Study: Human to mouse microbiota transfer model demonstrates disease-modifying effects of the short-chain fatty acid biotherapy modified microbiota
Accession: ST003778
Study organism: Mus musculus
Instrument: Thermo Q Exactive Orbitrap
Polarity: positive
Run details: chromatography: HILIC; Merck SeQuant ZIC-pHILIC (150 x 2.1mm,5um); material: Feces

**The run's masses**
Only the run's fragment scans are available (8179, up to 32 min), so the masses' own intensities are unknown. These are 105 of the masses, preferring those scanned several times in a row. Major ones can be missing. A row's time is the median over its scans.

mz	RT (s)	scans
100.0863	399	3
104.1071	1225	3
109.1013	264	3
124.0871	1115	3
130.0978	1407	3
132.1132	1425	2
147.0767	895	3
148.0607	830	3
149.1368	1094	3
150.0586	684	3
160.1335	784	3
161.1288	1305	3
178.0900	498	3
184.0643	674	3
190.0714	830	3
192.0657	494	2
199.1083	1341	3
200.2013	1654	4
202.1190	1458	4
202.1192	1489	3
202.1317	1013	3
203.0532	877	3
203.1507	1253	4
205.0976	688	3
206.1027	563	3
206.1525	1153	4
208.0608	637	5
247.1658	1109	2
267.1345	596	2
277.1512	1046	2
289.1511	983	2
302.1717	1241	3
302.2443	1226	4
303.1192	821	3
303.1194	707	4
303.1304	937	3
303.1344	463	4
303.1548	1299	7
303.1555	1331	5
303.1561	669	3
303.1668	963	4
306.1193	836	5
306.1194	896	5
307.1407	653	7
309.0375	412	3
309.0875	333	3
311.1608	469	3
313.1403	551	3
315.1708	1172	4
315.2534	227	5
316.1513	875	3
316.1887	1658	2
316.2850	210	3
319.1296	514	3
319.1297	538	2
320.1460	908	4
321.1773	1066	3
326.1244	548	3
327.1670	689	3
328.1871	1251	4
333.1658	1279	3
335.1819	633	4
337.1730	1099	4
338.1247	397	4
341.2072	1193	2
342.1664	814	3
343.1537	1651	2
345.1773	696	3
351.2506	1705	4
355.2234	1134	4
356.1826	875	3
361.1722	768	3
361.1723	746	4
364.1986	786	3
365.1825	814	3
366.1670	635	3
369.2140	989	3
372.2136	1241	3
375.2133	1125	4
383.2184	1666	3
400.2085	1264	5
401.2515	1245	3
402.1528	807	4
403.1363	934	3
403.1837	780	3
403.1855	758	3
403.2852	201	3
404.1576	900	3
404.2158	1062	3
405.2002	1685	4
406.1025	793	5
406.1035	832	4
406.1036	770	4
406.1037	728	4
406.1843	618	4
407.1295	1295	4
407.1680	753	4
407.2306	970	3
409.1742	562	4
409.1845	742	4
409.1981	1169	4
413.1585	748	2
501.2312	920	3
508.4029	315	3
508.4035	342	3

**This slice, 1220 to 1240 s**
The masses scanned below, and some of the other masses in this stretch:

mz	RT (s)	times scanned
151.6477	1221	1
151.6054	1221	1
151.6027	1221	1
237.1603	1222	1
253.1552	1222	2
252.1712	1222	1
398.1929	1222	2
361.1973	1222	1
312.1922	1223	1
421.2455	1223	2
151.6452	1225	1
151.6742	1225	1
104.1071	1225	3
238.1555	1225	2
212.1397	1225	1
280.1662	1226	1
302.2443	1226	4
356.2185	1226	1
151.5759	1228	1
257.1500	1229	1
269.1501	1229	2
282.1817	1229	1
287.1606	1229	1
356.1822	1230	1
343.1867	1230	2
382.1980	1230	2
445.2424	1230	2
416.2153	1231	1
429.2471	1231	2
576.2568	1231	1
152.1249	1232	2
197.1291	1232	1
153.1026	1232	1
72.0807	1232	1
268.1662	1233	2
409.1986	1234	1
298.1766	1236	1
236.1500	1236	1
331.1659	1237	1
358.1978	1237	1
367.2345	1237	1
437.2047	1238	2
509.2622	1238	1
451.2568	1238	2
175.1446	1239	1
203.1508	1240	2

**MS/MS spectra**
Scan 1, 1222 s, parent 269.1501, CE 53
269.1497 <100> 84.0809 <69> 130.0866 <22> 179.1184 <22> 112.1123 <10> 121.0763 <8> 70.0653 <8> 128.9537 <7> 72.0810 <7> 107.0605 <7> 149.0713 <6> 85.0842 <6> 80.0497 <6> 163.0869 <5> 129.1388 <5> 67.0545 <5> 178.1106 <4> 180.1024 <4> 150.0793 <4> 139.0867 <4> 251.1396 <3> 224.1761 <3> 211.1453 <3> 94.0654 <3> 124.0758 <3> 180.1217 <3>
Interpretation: The ion is C13H21N2O4+. Likely class: Carboxylic acids and derivatives.
Fragment ions: 269.1497 = C13H21N2O4+ precursor; 251.1396 = C13H19N2O3+ loss of H2O; 211.1453 = C11H19N2O2+ loss of C2H2O2; 180.1024 = C10H14NO2+ loss of C3H7NO2; 179.1184 = C10H15N2O+ loss of C3H6O3; 163.0869 = C9H11N2O+; 149.0713 = C8H9N2O+; 139.0867 = C7H11N2O+; 130.0866 = C6H12NO2+; 129.1388 = C7H17N2+; 124.0758 = C7H10NO+; 121.0763 = C7H9N2+; 112.1123 = C7H14N+; 107.0605 = C6H7N2+; 94.0654 = C6H8N+; 84.0809 = C5H10N+; 80.0497 = C5H6N+; 72.0810 = C4H10N+; 70.0653 = C4H8N+; 67.0545 = C5H7+

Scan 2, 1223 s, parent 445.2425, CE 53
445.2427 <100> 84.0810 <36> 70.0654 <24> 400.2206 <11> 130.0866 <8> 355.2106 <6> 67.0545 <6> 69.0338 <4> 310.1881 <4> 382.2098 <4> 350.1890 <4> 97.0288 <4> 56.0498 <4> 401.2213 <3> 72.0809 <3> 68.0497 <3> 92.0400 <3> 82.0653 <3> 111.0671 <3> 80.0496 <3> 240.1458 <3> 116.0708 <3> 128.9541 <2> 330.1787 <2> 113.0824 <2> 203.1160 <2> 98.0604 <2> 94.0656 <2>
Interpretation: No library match. Formula candidates: C19H29N10O3+ 0.39. Neutral losses: CH3NO to 400.2206. Small ions: 130.0866 C6H12NO2+, 116.0708 C5H10NO2+, 113.0824 C4H9N4+, 111.0671 C4H7N4+, 98.0604 C5H8NO+, 97.0288 C5H5O2+, 94.0656 C6H8N+, 84.0810 C5H10N+, 82.0653 C5H8N+, 80.0496 C5H6N+, 72.0809 C4H10N+, 70.0654 C4H8N+, 69.0338 C4H5O+, 68.0497 C4H6N+, 67.0545 C5H7+, 56.0498 C3H6N+. Possible markers: 84.0810 (lysine or pipecolate immonium), 70.0654 (proline immonium).

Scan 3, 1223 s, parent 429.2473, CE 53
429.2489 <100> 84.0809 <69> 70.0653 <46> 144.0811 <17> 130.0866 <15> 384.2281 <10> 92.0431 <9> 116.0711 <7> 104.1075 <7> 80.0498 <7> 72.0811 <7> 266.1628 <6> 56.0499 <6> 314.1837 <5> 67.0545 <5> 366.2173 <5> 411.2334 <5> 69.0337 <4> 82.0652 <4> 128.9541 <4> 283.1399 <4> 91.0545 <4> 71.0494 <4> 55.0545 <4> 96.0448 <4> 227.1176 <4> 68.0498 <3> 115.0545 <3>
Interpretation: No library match. Formula: undetermined. Small ions: 144.0811 C10H10N+, 130.0866 C6H12NO2+, 116.0711 C5H10NO2+, 104.1075 C5H14NO+, 96.0448 C5H6NO+, 91.0545 C7H7+, 84.0809 C5H10N+, 82.0652 C5H8N+, 80.0498 C5H6N+, 72.0811 C4H10N+, 71.0494 C4H7O+, 70.0653 C4H8N+, 69.0337 C4H5O+, 68.0498 C4H6N+, 67.0545 C5H7+, 56.0499 C3H6N+, 55.0545 C4H7+. Possible markers: 84.0809 (lysine or pipecolate immonium), 70.0653 (proline immonium).

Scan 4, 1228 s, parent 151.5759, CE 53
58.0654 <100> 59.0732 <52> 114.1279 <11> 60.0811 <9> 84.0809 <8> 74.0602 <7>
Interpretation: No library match. Formula: undetermined. The spectrum may be mixed.

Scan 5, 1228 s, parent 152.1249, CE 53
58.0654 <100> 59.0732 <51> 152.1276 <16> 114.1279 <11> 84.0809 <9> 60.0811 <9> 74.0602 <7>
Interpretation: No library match. Formula: undetermined. The spectrum may be mixed.

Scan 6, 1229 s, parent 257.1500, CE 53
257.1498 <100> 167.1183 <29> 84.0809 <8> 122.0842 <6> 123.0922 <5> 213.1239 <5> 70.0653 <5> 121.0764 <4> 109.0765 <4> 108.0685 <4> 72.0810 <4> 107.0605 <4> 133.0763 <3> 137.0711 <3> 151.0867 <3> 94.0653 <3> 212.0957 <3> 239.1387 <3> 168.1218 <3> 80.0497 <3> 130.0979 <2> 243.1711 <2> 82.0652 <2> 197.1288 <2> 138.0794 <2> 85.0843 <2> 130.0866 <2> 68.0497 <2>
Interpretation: Ion formula probably C12H21N2O4+. The call may need more than this one scan.
Fragment ions: 257.1498 = C12H21N2O4+ precursor; 239.1387 = C12H19N2O3+ loss of H2O; 213.1239 = C10H17N2O3+ loss of C2H4O; 197.1288 = C10H17N2O2+ loss of C2H4O2; 167.1183 = C9H15N2O+ loss of C3H6O3; 151.0867 = C8H11N2O+; 137.0711 = C7H9N2O+; 133.0763 = C8H9N2+; 130.0866 = C6H12NO2+; 123.0922 = C7H11N2+; 122.0842 = C7H10N2+•; 121.0764 = C7H9N2+; 109.0765 = C6H9N2+; 108.0685 = C6H8N2+•; 107.0605 = C6H7N2+; 94.0653 = C6H8N+; 84.0809 = C5H10N+; 82.0652 = C5H8N+; 80.0497 = C5H6N+; 72.0810 = C4H10N+; 70.0653 = C4H8N+; 68.0497 = C4H6N+
Chance of each structure for C12H20N2O4 [M+H]+: 2-amino-6-(3-prop-2-ynoxypropanoylamino)hexanoic acid, C#CCOCCC(=O)NCCCCC(N)C(=O)O 13%; NC(CCCCNC(=O)C1CCC(=O)C1)C(=O)O 3%; not listed 84%

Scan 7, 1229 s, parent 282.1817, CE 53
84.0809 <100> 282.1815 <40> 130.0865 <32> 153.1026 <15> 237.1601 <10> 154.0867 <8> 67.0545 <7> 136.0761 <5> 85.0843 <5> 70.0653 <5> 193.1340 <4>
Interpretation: The ion is C14H24N3O3+. Likely class: Carboxylic acids and derivatives.
Fragment ions: 282.1815 = C14H24N3O3+ precursor; 237.1601 = C13H21N2O2+ loss of CH3NO; 193.1340 = C11H17N2O+ loss of C3H7NO2; 154.0867 = C8H12NO2+; 153.1026 = C8H13N2O+; 136.0761 = C8H10NO+; 130.0865 = C6H12NO2+; 84.0809 = C5H10N+; 70.0653 = C4H8N+; 67.0545 = C5H7+

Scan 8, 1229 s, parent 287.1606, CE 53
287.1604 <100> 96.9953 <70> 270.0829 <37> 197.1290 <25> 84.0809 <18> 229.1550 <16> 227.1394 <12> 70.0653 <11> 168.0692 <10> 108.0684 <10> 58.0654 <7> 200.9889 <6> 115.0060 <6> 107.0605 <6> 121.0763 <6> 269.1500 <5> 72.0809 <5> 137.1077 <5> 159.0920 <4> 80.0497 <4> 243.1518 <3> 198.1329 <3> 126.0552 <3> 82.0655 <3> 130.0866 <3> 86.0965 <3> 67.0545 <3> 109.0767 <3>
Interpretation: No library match. Formula: undetermined. Neutral losses: C2H4O2 to 227.1394, C8H13NO5 to 84.0809. Small ions: 137.1077 C8H13N2+, 121.0763 C7H9N2+, 107.0605 C6H7N2+, 84.0809 C5H10N+, 80.0497 C5H6N+, 72.0809 C4H10N+, 70.0653 C4H8N+, 58.0654 C3H8N+. Possible markers: 84.0809 (lysine or pipecolate immonium), 70.0653 (proline immonium).

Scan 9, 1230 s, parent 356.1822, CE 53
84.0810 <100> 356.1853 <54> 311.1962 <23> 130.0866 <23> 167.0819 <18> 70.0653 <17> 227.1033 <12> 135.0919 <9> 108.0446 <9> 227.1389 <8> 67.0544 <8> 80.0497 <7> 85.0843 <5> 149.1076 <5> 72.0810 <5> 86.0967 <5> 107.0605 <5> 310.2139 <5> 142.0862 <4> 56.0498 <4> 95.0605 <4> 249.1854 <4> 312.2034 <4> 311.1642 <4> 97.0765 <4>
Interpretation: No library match. Formula candidates: C16H26N3O6+ 0.59. The first would be C16H25N3O6 as [M+H]+. If C16H26N3O6+: assigned ions: 227.1389 C11H19N2O3+, 227.1033 C10H15N2O4+, 167.0819 C8H11N2O2+, 149.1076 C9H13N2+, 142.0862 C7H12NO2+, 135.0919 C8H11N2+, 130.0866 C6H12NO2+, 108.0446 C6H6NO+, 107.0605 C6H7N2+, 97.0765 C5H9N2+, 95.0605 C5H7N2+, 86.0967 C5H12N+, 84.0810 C5H10N+, 80.0497 C5H6N+, 72.0810 C4H10N+, 70.0653 C4H8N+, 67.0544 C5H7+, 56.0498 C3H6N+. The spectrum may be mixed.

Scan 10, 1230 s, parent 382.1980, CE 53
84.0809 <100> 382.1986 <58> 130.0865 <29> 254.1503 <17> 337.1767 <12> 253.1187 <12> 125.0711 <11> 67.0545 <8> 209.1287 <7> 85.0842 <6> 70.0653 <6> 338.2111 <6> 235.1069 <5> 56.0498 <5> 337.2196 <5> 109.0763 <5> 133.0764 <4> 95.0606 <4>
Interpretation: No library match. Formula candidates: C18H28N3O6+ 0.69. The first would be C18H27N3O6 as [M+H]+. If C18H28N3O6+: peaks explained: 337.1767 C17H25N2O5+, 254.1503 C12H20N3O3+, 253.1187 C12H17N2O4+, 209.1287 C11H17N2O2+, 133.0764 C8H9N2+, 130.0865 C6H12NO2+, 125.0711 C6H9N2O+, 109.0763 C6H9N2+, 95.0606 C5H7N2+, 84.0809 C5H10N+, 70.0653 C4H8N+, 67.0545 C5H7+, 56.0498 C3H6N+. Neutral losses: CH3NO to 337.1767.

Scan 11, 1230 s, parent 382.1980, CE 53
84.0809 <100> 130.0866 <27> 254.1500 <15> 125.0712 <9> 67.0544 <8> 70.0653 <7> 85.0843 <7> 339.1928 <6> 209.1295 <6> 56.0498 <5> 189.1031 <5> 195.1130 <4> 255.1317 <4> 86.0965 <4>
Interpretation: Ion formula probably C18H28N3O6+. The call may need more than this one scan.
Fragment ions: 339.1928 = C17H27N2O5+ loss of HNCO; 254.1500 = C12H20N3O3+; 209.1295 = C11H17N2O2+; 195.1130 = C10H15N2O2+; 189.1031 = C11H13N2O+; 130.0866 = C6H12NO2+; 125.0712 = C6H9N2O+; 86.0965 = C5H12N+; 84.0809 = C5H10N+; 70.0653 = C4H8N+; 67.0544 = C5H7+; 56.0498 = C3H6N+

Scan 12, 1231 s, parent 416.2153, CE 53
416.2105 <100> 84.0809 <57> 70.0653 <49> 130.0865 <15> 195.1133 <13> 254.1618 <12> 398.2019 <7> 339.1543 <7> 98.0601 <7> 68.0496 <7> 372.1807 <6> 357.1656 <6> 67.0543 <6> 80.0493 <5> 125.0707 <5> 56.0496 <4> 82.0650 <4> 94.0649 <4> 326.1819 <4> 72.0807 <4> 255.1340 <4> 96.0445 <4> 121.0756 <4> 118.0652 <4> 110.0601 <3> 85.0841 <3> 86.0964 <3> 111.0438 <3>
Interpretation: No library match. Formula candidates: C17H30N5O7+ 0.20. Neutral losses: C6H10O5 to 254.1618. Small ions: 130.0865 C6H12NO2+, 125.0707 C6H9N2O+, 118.0652 C8H8N+, 111.0438 C6H7O2+, 110.0601 C6H8NO+, 98.0601 C5H8NO+, 96.0445 C5H6NO+, 94.0649 C6H8N+, 86.0964 C5H12N+, 84.0809 C5H10N+, 82.0650 C5H8N+, 80.0493 C5H6N+, 72.0807 C4H10N+, 70.0653 C4H8N+, 68.0496 C4H6N+, 67.0543 C5H7+, 56.0496 C3H6N+. Possible markers: 84.0809 (lysine or pipecolate immonium), 70.0653 (proline immonium).

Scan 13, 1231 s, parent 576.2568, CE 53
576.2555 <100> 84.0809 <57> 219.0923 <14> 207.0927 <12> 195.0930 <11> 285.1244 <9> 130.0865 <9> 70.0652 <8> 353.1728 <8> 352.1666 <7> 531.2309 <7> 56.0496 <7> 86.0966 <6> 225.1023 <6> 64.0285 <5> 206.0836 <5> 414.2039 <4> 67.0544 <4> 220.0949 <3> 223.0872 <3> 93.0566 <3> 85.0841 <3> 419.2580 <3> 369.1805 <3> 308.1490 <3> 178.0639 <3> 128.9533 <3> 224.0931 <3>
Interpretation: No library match. Formula candidates: C28H38N3O10+ 0.16. Small ions: 130.0865 C6H12NO2+, 86.0966 C5H12N+, 84.0809 C5H10N+, 70.0652 C4H8N+, 67.0544 C5H7+, 56.0496 C3H6N+. Possible markers: 84.0809 (lysine or pipecolate immonium).

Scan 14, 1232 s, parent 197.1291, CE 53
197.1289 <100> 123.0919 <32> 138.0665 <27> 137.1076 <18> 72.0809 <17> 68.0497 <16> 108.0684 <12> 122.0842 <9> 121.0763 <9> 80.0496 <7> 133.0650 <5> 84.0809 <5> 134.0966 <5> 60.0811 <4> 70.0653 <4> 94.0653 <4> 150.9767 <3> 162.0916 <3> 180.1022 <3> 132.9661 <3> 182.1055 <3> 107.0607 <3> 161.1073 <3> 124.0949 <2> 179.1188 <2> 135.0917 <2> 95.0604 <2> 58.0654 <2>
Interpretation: Ion formula probably C10H17N2O2+.
Fragment ions: 197.1289 = C10H17N2O2+ precursor; 180.1022 = C10H14NO2+ loss of NH3; 179.1188 = C10H15N2O+ loss of H2O; 162.0916 = C10H12NO+ loss of H2O + NH3; 161.1073 = C10H13N2+ loss of 2 H2O; 137.1076 = C8H13N2+ loss of C2H4O2; 135.0917 = C8H11N2+ loss of C2H6O2; 134.0966 = C9H12N+ loss of CH5NO2; 133.0650 = C9H9O+; 123.0919 = C7H11N2+ loss of C3H6O2; 122.0842 = C7H10N2+•; 121.0763 = C7H9N2+ loss of C3H8O2; 108.0684 = C6H8N2+•; 107.0607 = C6H7N2+ loss of C4H10O2; 95.0604 = C5H7N2+; 94.0653 = C6H8N+; 84.0809 = C5H10N+; 80.0496 = C5H6N+; 72.0809 = C4H10N+; 70.0653 = C4H8N+; 68.0497 = C4H6N+; 60.0811 = C3H10N+; 58.0654 = C3H8N+

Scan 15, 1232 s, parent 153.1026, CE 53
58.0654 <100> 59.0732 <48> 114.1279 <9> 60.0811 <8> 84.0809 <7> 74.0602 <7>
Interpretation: Ion C8H13N2O+, likely [M+H]+ of C8H12N2O; structure open. The spectrum may be mixed.
Fragment ions: 84.0809 = C5H10N+ loss of C3H3NO; 74.0602 = C3H8NO+ loss of C5H5N; 60.0811 = C3H10N+ loss of C5H3NO; 58.0654 = C3H8N+ loss of C5H5NO

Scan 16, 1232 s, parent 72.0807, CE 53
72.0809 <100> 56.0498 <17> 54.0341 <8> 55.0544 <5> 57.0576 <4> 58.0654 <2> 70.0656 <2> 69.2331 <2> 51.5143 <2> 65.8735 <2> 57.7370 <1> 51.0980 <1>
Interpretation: The ion is C4H10N+. May be an in-source fragment.
Fragment ions: 72.0809 = C4H10N+ precursor; 58.0654 = C3H8N+ loss of CH2; 56.0498 = C3H6N+ loss of CH4; 55.0544 = C4H7+ loss of NH3

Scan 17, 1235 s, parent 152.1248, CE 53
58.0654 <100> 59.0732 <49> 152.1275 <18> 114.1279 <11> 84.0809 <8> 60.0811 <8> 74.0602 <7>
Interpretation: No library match. Formula: undetermined. The spectrum may be mixed.

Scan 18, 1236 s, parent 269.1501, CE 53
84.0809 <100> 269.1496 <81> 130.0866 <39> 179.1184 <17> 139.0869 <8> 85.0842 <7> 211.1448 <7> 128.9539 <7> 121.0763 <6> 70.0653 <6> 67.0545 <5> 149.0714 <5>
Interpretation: The ion is C13H21N2O4+. Likely class: Carboxylic acids and derivatives.
Fragment ions: 269.1496 = C13H21N2O4+ precursor; 211.1448 = C11H19N2O2+ loss of C2H2O2; 179.1184 = C10H15N2O+ loss of C3H6O3; 149.0714 = C8H9N2O+; 139.0869 = C7H11N2O+; 130.0866 = C6H12NO2+; 121.0763 = C7H9N2+; 84.0809 = C5H10N+; 70.0653 = C4H8N+; 67.0545 = C5H7+

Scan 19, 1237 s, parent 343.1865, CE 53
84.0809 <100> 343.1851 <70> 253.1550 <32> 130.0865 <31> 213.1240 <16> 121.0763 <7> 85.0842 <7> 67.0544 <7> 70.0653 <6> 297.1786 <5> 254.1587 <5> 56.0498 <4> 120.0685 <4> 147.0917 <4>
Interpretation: Level 4: C16H26N2O6 | [M+H]+.
Fragment ions: 343.1851 = C16H27N2O6+ precursor; 253.1550 = C13H21N2O3+ loss of C3H6O3; 213.1240 = C10H17N2O3+; 147.0917 = C9H11N2+; 130.0865 = C6H12NO2+; 121.0763 = C7H9N2+; 84.0809 = C5H10N+; 70.0653 = C4H8N+; 67.0544 = C5H7+; 56.0498 = C3H6N+

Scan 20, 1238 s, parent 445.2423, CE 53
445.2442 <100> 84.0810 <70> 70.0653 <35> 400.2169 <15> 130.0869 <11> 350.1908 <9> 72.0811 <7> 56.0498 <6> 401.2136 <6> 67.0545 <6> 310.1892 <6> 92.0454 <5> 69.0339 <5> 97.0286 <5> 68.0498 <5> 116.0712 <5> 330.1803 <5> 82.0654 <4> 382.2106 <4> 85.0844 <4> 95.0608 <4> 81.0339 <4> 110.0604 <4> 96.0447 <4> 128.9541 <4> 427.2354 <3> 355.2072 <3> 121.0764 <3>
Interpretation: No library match. Formula candidates: C21H34N4NaO5+ 0.13. Small ions: 130.0869 C6H12NO2+, 116.0712 C5H10NO2+, 110.0604 C6H8NO+, 97.0286 C5H5O2+, 96.0447 C5H6NO+, 95.0608 C5H7N2+, 84.0810 C5H10N+, 82.0654 C5H8N+, 81.0339 C5H5O+, 72.0811 C4H10N+, 70.0653 C4H8N+, 69.0339 C4H5O+, 68.0498 C4H6N+, 67.0545 C5H7+, 56.0498 C3H6N+. Possible markers: 84.0810 (lysine or pipecolate immonium), 70.0653 (proline immonium).

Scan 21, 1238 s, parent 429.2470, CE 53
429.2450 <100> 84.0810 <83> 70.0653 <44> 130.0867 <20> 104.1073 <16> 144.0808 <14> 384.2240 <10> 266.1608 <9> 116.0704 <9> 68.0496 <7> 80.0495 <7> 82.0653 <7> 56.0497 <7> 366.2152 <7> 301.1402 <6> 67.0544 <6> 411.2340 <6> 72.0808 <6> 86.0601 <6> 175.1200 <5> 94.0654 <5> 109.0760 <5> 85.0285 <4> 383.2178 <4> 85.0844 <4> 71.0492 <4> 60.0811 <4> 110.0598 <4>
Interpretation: [M+H]+ of C18H32N6O6; best candidate, uncertain: Glucosepane, NC(CCCCN1CC(O)C(O)CC2NC(=NCCCC(N)C(=O)O)N=C21)C(=O)O.
Fragment ions: 429.2450 = C18H33N6O6+ precursor; 384.2240 = C17H30N5O5+ loss of CH3NO; 366.2152 = C17H28N5O4+ loss of CH5NO2; 301.1402 = C13H21N2O6+; 175.1200 = C6H15N4O2+; 144.0808 = C10H10N+; 130.0867 = C6H12NO2+; 116.0704 = C5H10NO2+; 110.0598 = C6H8NO+; 109.0760 = C6H9N2+; 104.1073 = C5H14NO+; 94.0654 = C6H8N+; 86.0601 = C4H8NO+; 85.0285 = C4H5O2+; 84.0810 = C5H10N+; 82.0653 = C5H8N+; 80.0495 = C5H6N+; 72.0808 = C4H10N+; 71.0492 = C4H7O+; 70.0653 = C4H8N+; 68.0496 = C4H6N+; 67.0544 = C5H7+; 60.0811 = C3H10N+; 56.0497 = C3H6N+
Chance of each structure for C18H32N6O6 [M+H]+: Glucosepane, NC(CCCCN1CC(O)C(O)CC2NC(=NCCCC(N)C(=O)O)N=C21)C(=O)O 56%; not listed 44%

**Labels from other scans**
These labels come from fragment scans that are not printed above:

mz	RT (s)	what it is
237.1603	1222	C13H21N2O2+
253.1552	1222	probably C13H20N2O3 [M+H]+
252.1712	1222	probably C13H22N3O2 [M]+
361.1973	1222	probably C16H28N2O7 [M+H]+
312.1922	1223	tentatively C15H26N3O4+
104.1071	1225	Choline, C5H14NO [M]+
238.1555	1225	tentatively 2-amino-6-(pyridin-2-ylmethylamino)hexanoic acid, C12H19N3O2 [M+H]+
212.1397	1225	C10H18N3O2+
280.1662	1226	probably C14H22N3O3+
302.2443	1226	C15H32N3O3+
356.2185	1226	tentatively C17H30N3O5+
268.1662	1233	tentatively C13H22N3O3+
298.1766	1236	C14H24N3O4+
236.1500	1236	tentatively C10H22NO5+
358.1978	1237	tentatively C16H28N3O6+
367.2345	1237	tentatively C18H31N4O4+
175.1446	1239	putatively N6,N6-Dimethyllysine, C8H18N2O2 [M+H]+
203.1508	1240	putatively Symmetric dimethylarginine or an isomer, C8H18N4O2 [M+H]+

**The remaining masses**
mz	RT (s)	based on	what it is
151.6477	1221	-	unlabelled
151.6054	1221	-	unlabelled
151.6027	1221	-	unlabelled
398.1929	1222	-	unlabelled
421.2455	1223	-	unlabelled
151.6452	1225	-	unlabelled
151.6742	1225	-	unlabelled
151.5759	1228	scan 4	unlabelled
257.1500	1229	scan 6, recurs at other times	tentatively C12H21N2O4+ (perhaps background, or a peak's tail)
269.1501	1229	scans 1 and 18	C13H21N2O4+
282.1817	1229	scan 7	C14H24N3O3+
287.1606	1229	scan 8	unlabelled
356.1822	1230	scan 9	unlabelled
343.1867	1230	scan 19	probably C16H26N2O6 [M+H]+
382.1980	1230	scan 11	tentatively C18H28N3O6+
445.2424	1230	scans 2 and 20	unlabelled
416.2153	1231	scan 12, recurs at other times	unlabelled (perhaps background, or a peak's tail)
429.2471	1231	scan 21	tentatively Glucosepane, C18H32N6O6 [M+H]+
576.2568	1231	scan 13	unlabelled
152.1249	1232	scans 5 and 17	unlabelled
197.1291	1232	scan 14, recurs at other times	tentatively C10H17N2O2+ (perhaps background, or a peak's tail)
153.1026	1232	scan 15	probably C8H12N2O [M+H]+ (the spectrum may be mixed)
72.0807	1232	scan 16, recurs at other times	probably C4H10N+ (perhaps background, or a peak's tail)
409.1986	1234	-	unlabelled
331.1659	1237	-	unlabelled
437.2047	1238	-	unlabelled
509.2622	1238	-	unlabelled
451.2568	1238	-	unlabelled